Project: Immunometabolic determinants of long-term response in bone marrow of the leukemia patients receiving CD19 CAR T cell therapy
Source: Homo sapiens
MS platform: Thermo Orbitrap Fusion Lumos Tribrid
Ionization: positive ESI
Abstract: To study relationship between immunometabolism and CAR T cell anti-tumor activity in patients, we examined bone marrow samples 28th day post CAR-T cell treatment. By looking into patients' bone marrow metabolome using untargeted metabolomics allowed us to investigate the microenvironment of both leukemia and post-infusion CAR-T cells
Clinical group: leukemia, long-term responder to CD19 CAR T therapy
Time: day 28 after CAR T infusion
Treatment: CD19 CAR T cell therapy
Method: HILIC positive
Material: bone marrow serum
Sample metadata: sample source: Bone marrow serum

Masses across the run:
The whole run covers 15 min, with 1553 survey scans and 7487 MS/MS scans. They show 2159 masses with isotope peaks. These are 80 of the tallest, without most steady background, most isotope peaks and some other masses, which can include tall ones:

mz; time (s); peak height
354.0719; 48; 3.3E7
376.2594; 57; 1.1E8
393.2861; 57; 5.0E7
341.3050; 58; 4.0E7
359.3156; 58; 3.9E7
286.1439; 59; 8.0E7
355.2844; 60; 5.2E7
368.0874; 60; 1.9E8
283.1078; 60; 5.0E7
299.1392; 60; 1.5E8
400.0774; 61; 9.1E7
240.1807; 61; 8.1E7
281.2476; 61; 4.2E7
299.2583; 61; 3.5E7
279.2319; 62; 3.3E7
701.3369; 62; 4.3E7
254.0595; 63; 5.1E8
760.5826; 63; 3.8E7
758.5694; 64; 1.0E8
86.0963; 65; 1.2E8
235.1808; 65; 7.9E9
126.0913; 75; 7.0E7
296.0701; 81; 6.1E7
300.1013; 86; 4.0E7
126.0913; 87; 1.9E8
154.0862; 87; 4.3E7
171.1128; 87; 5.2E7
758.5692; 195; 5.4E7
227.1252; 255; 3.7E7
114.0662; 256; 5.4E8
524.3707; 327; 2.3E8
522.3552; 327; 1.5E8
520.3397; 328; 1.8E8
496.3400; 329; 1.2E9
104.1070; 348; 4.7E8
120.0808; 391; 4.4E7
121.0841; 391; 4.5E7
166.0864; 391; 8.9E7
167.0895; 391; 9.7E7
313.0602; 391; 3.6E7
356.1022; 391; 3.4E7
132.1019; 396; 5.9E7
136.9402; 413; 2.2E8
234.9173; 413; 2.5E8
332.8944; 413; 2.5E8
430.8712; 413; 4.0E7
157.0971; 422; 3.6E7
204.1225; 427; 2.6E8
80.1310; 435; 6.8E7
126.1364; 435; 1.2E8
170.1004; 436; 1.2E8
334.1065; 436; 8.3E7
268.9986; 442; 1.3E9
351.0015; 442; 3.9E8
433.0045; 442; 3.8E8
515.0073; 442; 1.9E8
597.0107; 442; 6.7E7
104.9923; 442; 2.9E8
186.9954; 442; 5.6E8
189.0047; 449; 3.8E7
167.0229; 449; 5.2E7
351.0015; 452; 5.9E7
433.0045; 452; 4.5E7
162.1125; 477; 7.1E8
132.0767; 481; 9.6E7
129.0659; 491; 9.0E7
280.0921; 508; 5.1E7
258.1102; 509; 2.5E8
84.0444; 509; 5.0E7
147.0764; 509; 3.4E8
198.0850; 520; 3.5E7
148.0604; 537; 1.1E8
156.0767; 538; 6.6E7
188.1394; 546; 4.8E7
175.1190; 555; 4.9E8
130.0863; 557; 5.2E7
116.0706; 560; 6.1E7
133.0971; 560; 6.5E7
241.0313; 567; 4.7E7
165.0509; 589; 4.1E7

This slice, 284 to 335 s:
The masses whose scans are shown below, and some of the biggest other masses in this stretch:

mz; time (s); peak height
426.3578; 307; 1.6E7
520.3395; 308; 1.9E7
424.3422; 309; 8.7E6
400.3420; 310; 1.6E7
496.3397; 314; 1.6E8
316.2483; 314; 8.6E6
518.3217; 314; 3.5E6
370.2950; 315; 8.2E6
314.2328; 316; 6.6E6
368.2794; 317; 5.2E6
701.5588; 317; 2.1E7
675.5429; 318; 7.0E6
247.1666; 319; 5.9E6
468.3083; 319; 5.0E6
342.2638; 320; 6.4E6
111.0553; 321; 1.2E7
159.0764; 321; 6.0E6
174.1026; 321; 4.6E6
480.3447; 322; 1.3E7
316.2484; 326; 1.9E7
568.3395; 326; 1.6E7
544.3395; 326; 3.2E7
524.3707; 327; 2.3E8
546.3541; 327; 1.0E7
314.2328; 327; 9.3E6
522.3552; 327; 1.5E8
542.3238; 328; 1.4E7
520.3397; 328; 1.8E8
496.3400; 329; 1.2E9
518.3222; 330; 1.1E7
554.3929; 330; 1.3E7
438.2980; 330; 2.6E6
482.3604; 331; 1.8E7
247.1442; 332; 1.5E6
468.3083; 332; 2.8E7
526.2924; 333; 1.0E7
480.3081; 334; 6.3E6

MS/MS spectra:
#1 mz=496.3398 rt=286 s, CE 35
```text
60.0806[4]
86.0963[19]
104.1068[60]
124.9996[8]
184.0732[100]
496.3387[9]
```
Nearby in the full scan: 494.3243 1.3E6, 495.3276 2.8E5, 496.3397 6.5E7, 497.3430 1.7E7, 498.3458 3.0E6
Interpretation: Level 3: LPC 16:0 | C24H50NO7P | [M+H]+.
Fragment ions: m/z 60.0806 C3H10N+ | m/z 86.0963 C5H12N+ | m/z 104.1068 C5H14NO+ | m/z 124.9996 C2H6O4P+ | m/z 184.0732 C5H15NO4P+ | m/z 496.3387 C24H51NO7P+ (precursor)

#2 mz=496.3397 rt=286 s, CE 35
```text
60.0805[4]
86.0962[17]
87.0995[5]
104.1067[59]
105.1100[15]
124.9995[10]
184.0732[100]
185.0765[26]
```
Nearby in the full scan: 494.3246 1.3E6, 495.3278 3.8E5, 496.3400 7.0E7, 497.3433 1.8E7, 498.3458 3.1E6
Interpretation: Level 3: LPC 16:0 | C24H50NO7P | [M+H]+. The spectrum gives chain length, not branching or attachment site.
Fragment ions: m/z 60.0805 C3H10N+ | m/z 86.0962 C5H12N+ | m/z 104.1067 C5H14NO+ | m/z 124.9995 C2H6O4P+ | m/z 184.0732 C5H15NO4P+

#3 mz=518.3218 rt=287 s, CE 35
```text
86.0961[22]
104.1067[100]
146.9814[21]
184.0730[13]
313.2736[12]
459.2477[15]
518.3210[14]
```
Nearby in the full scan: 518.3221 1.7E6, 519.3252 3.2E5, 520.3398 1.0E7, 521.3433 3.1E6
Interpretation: Appears at about the same time as scan 1, and together they fit one molecule, C24H50NO7P, as [M+H]+ there and [M+Na]+ here. C24H50NO7P, seen as [M+Na]+: LPC 16:0. Branching and the place of the chain on the backbone are not determined. (lysophosphatidylcholine).
Fragment ions: m/z 86.0961 C5H12N+ | m/z 104.1067 C5H14NO+ | m/z 146.9814 C2H5NaO4P+ | m/z 313.2736 C19H37O3+ | m/z 459.2477 C21H41NaO7P+ loss of C3H9N | m/z 518.3210 C24H50NNaO7P+ (precursor)

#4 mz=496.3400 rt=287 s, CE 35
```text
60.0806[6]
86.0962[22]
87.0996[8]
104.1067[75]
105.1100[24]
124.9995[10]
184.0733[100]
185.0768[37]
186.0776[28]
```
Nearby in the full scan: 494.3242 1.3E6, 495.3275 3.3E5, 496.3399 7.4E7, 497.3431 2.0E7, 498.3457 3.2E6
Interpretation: Fragments are those of a lysophosphatidylcholine. Mass fits LPC 16:0, C24H50NO7P, as [M+H]+.
Fragment ions: m/z 60.0806 C3H10N+ | m/z 86.0962 C5H12N+ | m/z 104.1067 C5H14NO+ | m/z 124.9995 C2H6O4P+ | m/z 184.0733 C5H15NO4P+

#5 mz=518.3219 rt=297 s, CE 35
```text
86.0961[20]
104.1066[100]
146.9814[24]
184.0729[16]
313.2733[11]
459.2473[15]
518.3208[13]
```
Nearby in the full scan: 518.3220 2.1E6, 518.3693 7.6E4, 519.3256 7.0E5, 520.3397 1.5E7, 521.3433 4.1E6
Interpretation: Appears at about the same time as scan 1, and together they fit one molecule, C24H50NO7P, as [M+H]+ there and [M+Na]+ here. Lipid LPC 16:0 (C24H50NO7P, [M+Na]+), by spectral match. The spectrum gives chain length, not branching or attachment site. Compound class: lysophosphatidylcholine.
Fragment ions: m/z 86.0961 C5H12N+ | m/z 104.1066 C5H14NO+ | m/z 146.9814 C2H5NaO4P+ | m/z 313.2733 C19H37O3+ | m/z 459.2473 C21H41NaO7P+ loss of C3H9N | m/z 518.3208 C24H50NNaO7P+ (precursor)

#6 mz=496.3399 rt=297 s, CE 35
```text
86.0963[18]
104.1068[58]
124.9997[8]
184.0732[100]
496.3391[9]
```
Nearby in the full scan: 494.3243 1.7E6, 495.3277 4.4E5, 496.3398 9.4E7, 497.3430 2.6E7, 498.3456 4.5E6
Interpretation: [M+H]+ of LPC 16:0, C24H50NO7P (rule-based lipid annotation).
Fragment ions: m/z 86.0963 C5H12N+ | m/z 104.1068 C5H14NO+ | m/z 124.9997 C2H6O4P+ | m/z 184.0732 C5H15NO4P+ | m/z 496.3391 C24H51NO7P+ (precursor)

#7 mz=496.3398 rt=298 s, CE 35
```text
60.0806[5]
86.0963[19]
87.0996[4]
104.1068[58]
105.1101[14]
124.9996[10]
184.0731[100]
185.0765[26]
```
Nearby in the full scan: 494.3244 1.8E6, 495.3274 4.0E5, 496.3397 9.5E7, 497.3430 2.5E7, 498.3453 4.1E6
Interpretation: Lipid: LPC 16:0 (C24H50NO7P, [M+H]+).
Fragment ions: m/z 60.0806 C3H10N+ | m/z 86.0963 C5H12N+ | m/z 104.1068 C5H14NO+ | m/z 124.9996 C2H6O4P+ | m/z 184.0731 C5H15NO4P+

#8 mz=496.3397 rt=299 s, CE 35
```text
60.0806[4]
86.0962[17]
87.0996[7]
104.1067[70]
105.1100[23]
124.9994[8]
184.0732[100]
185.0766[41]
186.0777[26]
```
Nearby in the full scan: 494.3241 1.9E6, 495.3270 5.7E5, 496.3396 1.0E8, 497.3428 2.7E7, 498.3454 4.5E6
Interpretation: Level 3: LPC 16:0 | C24H50NO7P | [M+H]+. The spectrum gives chain length, not branching or attachment site.
Fragment ions: m/z 60.0806 C3H10N+ | m/z 86.0962 C5H12N+ | m/z 104.1067 C5H14NO+ | m/z 124.9994 C2H6O4P+ | m/z 184.0732 C5H15NO4P+

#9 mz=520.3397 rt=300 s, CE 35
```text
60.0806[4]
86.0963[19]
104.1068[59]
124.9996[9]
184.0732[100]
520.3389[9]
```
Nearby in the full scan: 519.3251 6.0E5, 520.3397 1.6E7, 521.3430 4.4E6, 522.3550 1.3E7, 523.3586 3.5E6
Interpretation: Fragments are those of a lysophosphatidylcholine. Mass fits LPC 18:2, C26H50NO7P, as [M+H]+.
Fragment ions: m/z 60.0806 C3H10N+ | m/z 86.0963 C5H12N+ | m/z 104.1068 C5H14NO+ | m/z 124.9996 C2H6O4P+ | m/z 184.0732 C5H15NO4P+ | m/z 520.3389 C26H51NO7P+ (precursor)

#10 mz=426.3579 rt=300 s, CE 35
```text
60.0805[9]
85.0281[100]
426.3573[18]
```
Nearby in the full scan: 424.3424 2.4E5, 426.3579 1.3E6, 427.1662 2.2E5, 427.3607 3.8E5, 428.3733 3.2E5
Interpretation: Ion formula C25H48NO4+; adduct and structure open. Estimated probability 1.00. Class: Fatty Acyls.
Fragment ions: m/z 60.0805 C3H10N+ | m/z 85.0281 C4H5O2+ | m/z 426.3573 C25H48NO4+ (precursor)

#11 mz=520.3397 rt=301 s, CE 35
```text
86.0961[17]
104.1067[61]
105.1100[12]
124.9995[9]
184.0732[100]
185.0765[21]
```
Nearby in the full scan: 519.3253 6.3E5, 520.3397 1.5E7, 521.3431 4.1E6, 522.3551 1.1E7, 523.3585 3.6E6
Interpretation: Level 3: LPC 18:2 | C26H50NO7P | [M+H]+.
Fragment ions: m/z 86.0961 C5H12N+ | m/z 104.1067 C5H14NO+ | m/z 124.9995 C2H6O4P+ | m/z 184.0732 C5H15NO4P+

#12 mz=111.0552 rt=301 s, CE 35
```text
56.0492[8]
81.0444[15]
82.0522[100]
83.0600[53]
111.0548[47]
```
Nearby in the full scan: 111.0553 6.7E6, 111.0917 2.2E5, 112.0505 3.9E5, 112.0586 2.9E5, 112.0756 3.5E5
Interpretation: Ion formula C5H7N2O+; adduct and structure open. Estimated probability 1.00. Class: Azoles. May be an in-source fragment.
Fragment ions: m/z 56.0492 C3H6N+ loss of C2HNO | m/z 81.0444 C4H5N2+ loss of CH2O | m/z 83.0600 C4H7N2+ loss of CO | m/z 111.0548 C5H7N2O+ (precursor)

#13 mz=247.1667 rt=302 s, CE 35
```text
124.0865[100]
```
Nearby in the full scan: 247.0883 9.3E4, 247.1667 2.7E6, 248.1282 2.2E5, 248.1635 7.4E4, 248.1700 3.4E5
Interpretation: Ion formula C12H19N6+; adduct and structure open. Estimated probability 0.99.
Fragment ions: m/z 124.0865 C6H10N3+

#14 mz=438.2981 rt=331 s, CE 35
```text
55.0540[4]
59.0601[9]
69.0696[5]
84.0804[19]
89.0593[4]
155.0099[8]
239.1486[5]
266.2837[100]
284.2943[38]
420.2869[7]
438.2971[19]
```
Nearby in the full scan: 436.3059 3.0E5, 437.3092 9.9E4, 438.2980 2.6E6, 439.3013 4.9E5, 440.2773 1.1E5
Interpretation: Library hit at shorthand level: LPE O-16:1 | C21H44NO6P | [M+H]+. Class: ether lysophosphatidylethanolamine.
Fragment ions: m/z 84.0804 C5H10N+ | m/z 155.0099 C3H8O5P+ | m/z 266.2837 C18H36N+ | m/z 284.2943 C18H38NO+ | m/z 420.2869 C21H43NO5P+ loss of H2O | m/z 438.2971 C21H45NO6P+ (precursor)

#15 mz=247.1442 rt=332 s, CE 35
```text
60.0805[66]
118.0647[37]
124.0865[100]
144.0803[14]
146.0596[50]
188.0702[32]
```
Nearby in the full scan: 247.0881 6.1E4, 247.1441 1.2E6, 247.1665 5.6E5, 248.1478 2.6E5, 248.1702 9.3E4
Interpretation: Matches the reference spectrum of Hypaphorine. Formula C14H18N2O2, ion [M+H]+, structure C[N+](C)(C)C(Cc1c[nH]c2ccccc12)C(=O)[O-]. Class: Carboxylic acids and derivatives.
Fragment ions: m/z 60.0805 C3H10N+ protonated trimethylamine | m/z 118.0647 C8H8N+ | m/z 144.0803 C10H10N+ | m/z 146.0596 C9H8NO+ | m/z 188.0702 C11H10NO2+ loss of C3H9N

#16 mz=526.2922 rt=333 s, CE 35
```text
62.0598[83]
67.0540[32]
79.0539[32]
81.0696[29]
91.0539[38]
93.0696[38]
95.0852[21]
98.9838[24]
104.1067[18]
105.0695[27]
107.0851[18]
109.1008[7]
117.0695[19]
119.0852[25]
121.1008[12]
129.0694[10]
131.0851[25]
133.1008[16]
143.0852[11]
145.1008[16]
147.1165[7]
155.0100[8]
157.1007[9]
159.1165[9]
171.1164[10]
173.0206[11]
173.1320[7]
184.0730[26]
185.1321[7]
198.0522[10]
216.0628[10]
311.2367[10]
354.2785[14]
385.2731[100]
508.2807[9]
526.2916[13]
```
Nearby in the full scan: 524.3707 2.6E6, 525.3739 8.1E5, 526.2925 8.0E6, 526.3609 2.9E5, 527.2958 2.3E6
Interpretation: Ion formula C27H45NO7P+; adduct and structure open. Estimated probability 1.00. Class: Glycerophospholipids.
Fragment ions: m/z 62.0598 C2H8NO+ | m/z 67.0540 C5H7+ | m/z 79.0539 C6H7+ | m/z 81.0696 C6H9+ | m/z 91.0539 C7H7+ | m/z 93.0696 C7H9+ | m/z 95.0852 C7H11+ | m/z 98.9838 H4O4P+ | m/z 104.1067 C5H14NO+ | m/z 105.0695 C8H9+ | m/z 107.0851 C8H11+ | m/z 109.1008 C8H13+ | m/z 117.0695 C9H9+ | m/z 119.0852 C9H11+ | m/z 121.1008 C9H13+ | m/z 129.0694 C10H9+ | m/z 131.0851 C10H11+ | m/z 133.1008 C10H13+ | m/z 143.0852 C11H11+ | m/z 145.1008 C11H13+ | m/z 147.1165 C11H15+ | m/z 155.0100 C3H8O5P+ | m/z 157.1007 C12H13+ | m/z 159.1165 C12H15+ | m/z 171.1164 C13H15+ | m/z 173.0206 C3H10O6P+ | m/z 173.1320 C13H17+ | m/z 184.0730 C5H15NO4P+ | m/z 185.1321 C14H17+ | m/z 198.0522 C5H13NO5P+ | m/z 216.0628 C5H15NO6P+ | m/z 311.2367 C22H31O+ | m/z 354.2785 C24H36NO+ | m/z 385.2731 C25H37O3+ | m/z 508.2807 C27H43NO6P+ loss of H2O | m/z 526.2916 C27H45NO7P+ (precursor)

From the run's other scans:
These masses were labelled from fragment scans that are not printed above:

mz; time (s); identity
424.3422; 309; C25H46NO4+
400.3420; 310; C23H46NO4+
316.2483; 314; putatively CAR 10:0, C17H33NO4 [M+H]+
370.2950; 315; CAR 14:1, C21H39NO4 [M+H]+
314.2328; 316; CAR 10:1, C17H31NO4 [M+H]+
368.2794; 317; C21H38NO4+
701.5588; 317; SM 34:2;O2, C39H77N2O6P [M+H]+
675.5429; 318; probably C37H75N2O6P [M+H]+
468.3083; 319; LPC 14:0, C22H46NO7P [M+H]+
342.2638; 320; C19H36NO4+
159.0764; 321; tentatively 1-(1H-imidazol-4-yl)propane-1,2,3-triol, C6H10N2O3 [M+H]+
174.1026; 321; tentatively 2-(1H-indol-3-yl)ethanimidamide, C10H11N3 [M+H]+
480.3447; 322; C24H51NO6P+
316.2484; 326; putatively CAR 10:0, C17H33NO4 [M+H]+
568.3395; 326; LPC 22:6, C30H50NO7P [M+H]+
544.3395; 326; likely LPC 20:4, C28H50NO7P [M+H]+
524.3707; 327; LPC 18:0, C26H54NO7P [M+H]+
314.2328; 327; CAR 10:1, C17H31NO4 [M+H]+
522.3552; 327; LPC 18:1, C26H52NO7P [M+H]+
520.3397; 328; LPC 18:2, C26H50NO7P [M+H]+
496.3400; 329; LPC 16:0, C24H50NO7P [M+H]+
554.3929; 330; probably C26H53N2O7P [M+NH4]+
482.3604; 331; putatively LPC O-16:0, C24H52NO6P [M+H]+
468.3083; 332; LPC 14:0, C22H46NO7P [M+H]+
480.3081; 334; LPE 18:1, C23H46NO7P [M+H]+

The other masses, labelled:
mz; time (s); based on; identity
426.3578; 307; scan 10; C25H48NO4+
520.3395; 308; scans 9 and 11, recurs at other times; LPC 18:2, C26H50NO7P [M+H]+ (perhaps background, or a peak's tail)
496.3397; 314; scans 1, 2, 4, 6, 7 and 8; LPC 16:0, C24H50NO7P [M+H]+
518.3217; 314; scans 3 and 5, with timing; probably [M+Na]+ of the molecule that gives 496.3397 (LPC 16:0)
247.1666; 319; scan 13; C12H19N6+
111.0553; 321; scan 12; C5H7N2O+
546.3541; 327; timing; probably [M+Na]+ of the molecule that gives 524.3707 (LPC 18:0)
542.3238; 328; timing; probably [M+Na]+ of the molecule that gives 520.3397 (LPC 18:2)
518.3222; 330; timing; probably [M+Na]+ of the molecule that gives 496.3400 (LPC 16:0)
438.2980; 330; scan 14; putatively LPE O-16:1, C21H44NO6P [M+H]+
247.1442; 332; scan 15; putatively Hypaphorine, C14H18N2O2 [M+H]+
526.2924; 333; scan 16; C27H45NO7P+

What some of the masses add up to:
- At 314 s, 2 masses probably come from one molecule, LPC 16:0 (C24H50NO7P): 496.3397 [M+H]+ and 518.3217 [M+Na]+.
- At 327 s, 2 masses probably come from one molecule, LPC 18:0 (C26H54NO7P): 524.3707 [M+H]+ and 546.3541 [M+Na]+.
- At 328 s, 2 masses probably come from one molecule, LPC 18:2 (C26H50NO7P): 520.3397 [M+H]+ and 542.3238 [M+Na]+.
- At 329 s, 2 masses probably come from one molecule, LPC 16:0 (C24H50NO7P): 496.3400 [M+H]+ and 518.3222 [M+Na]+.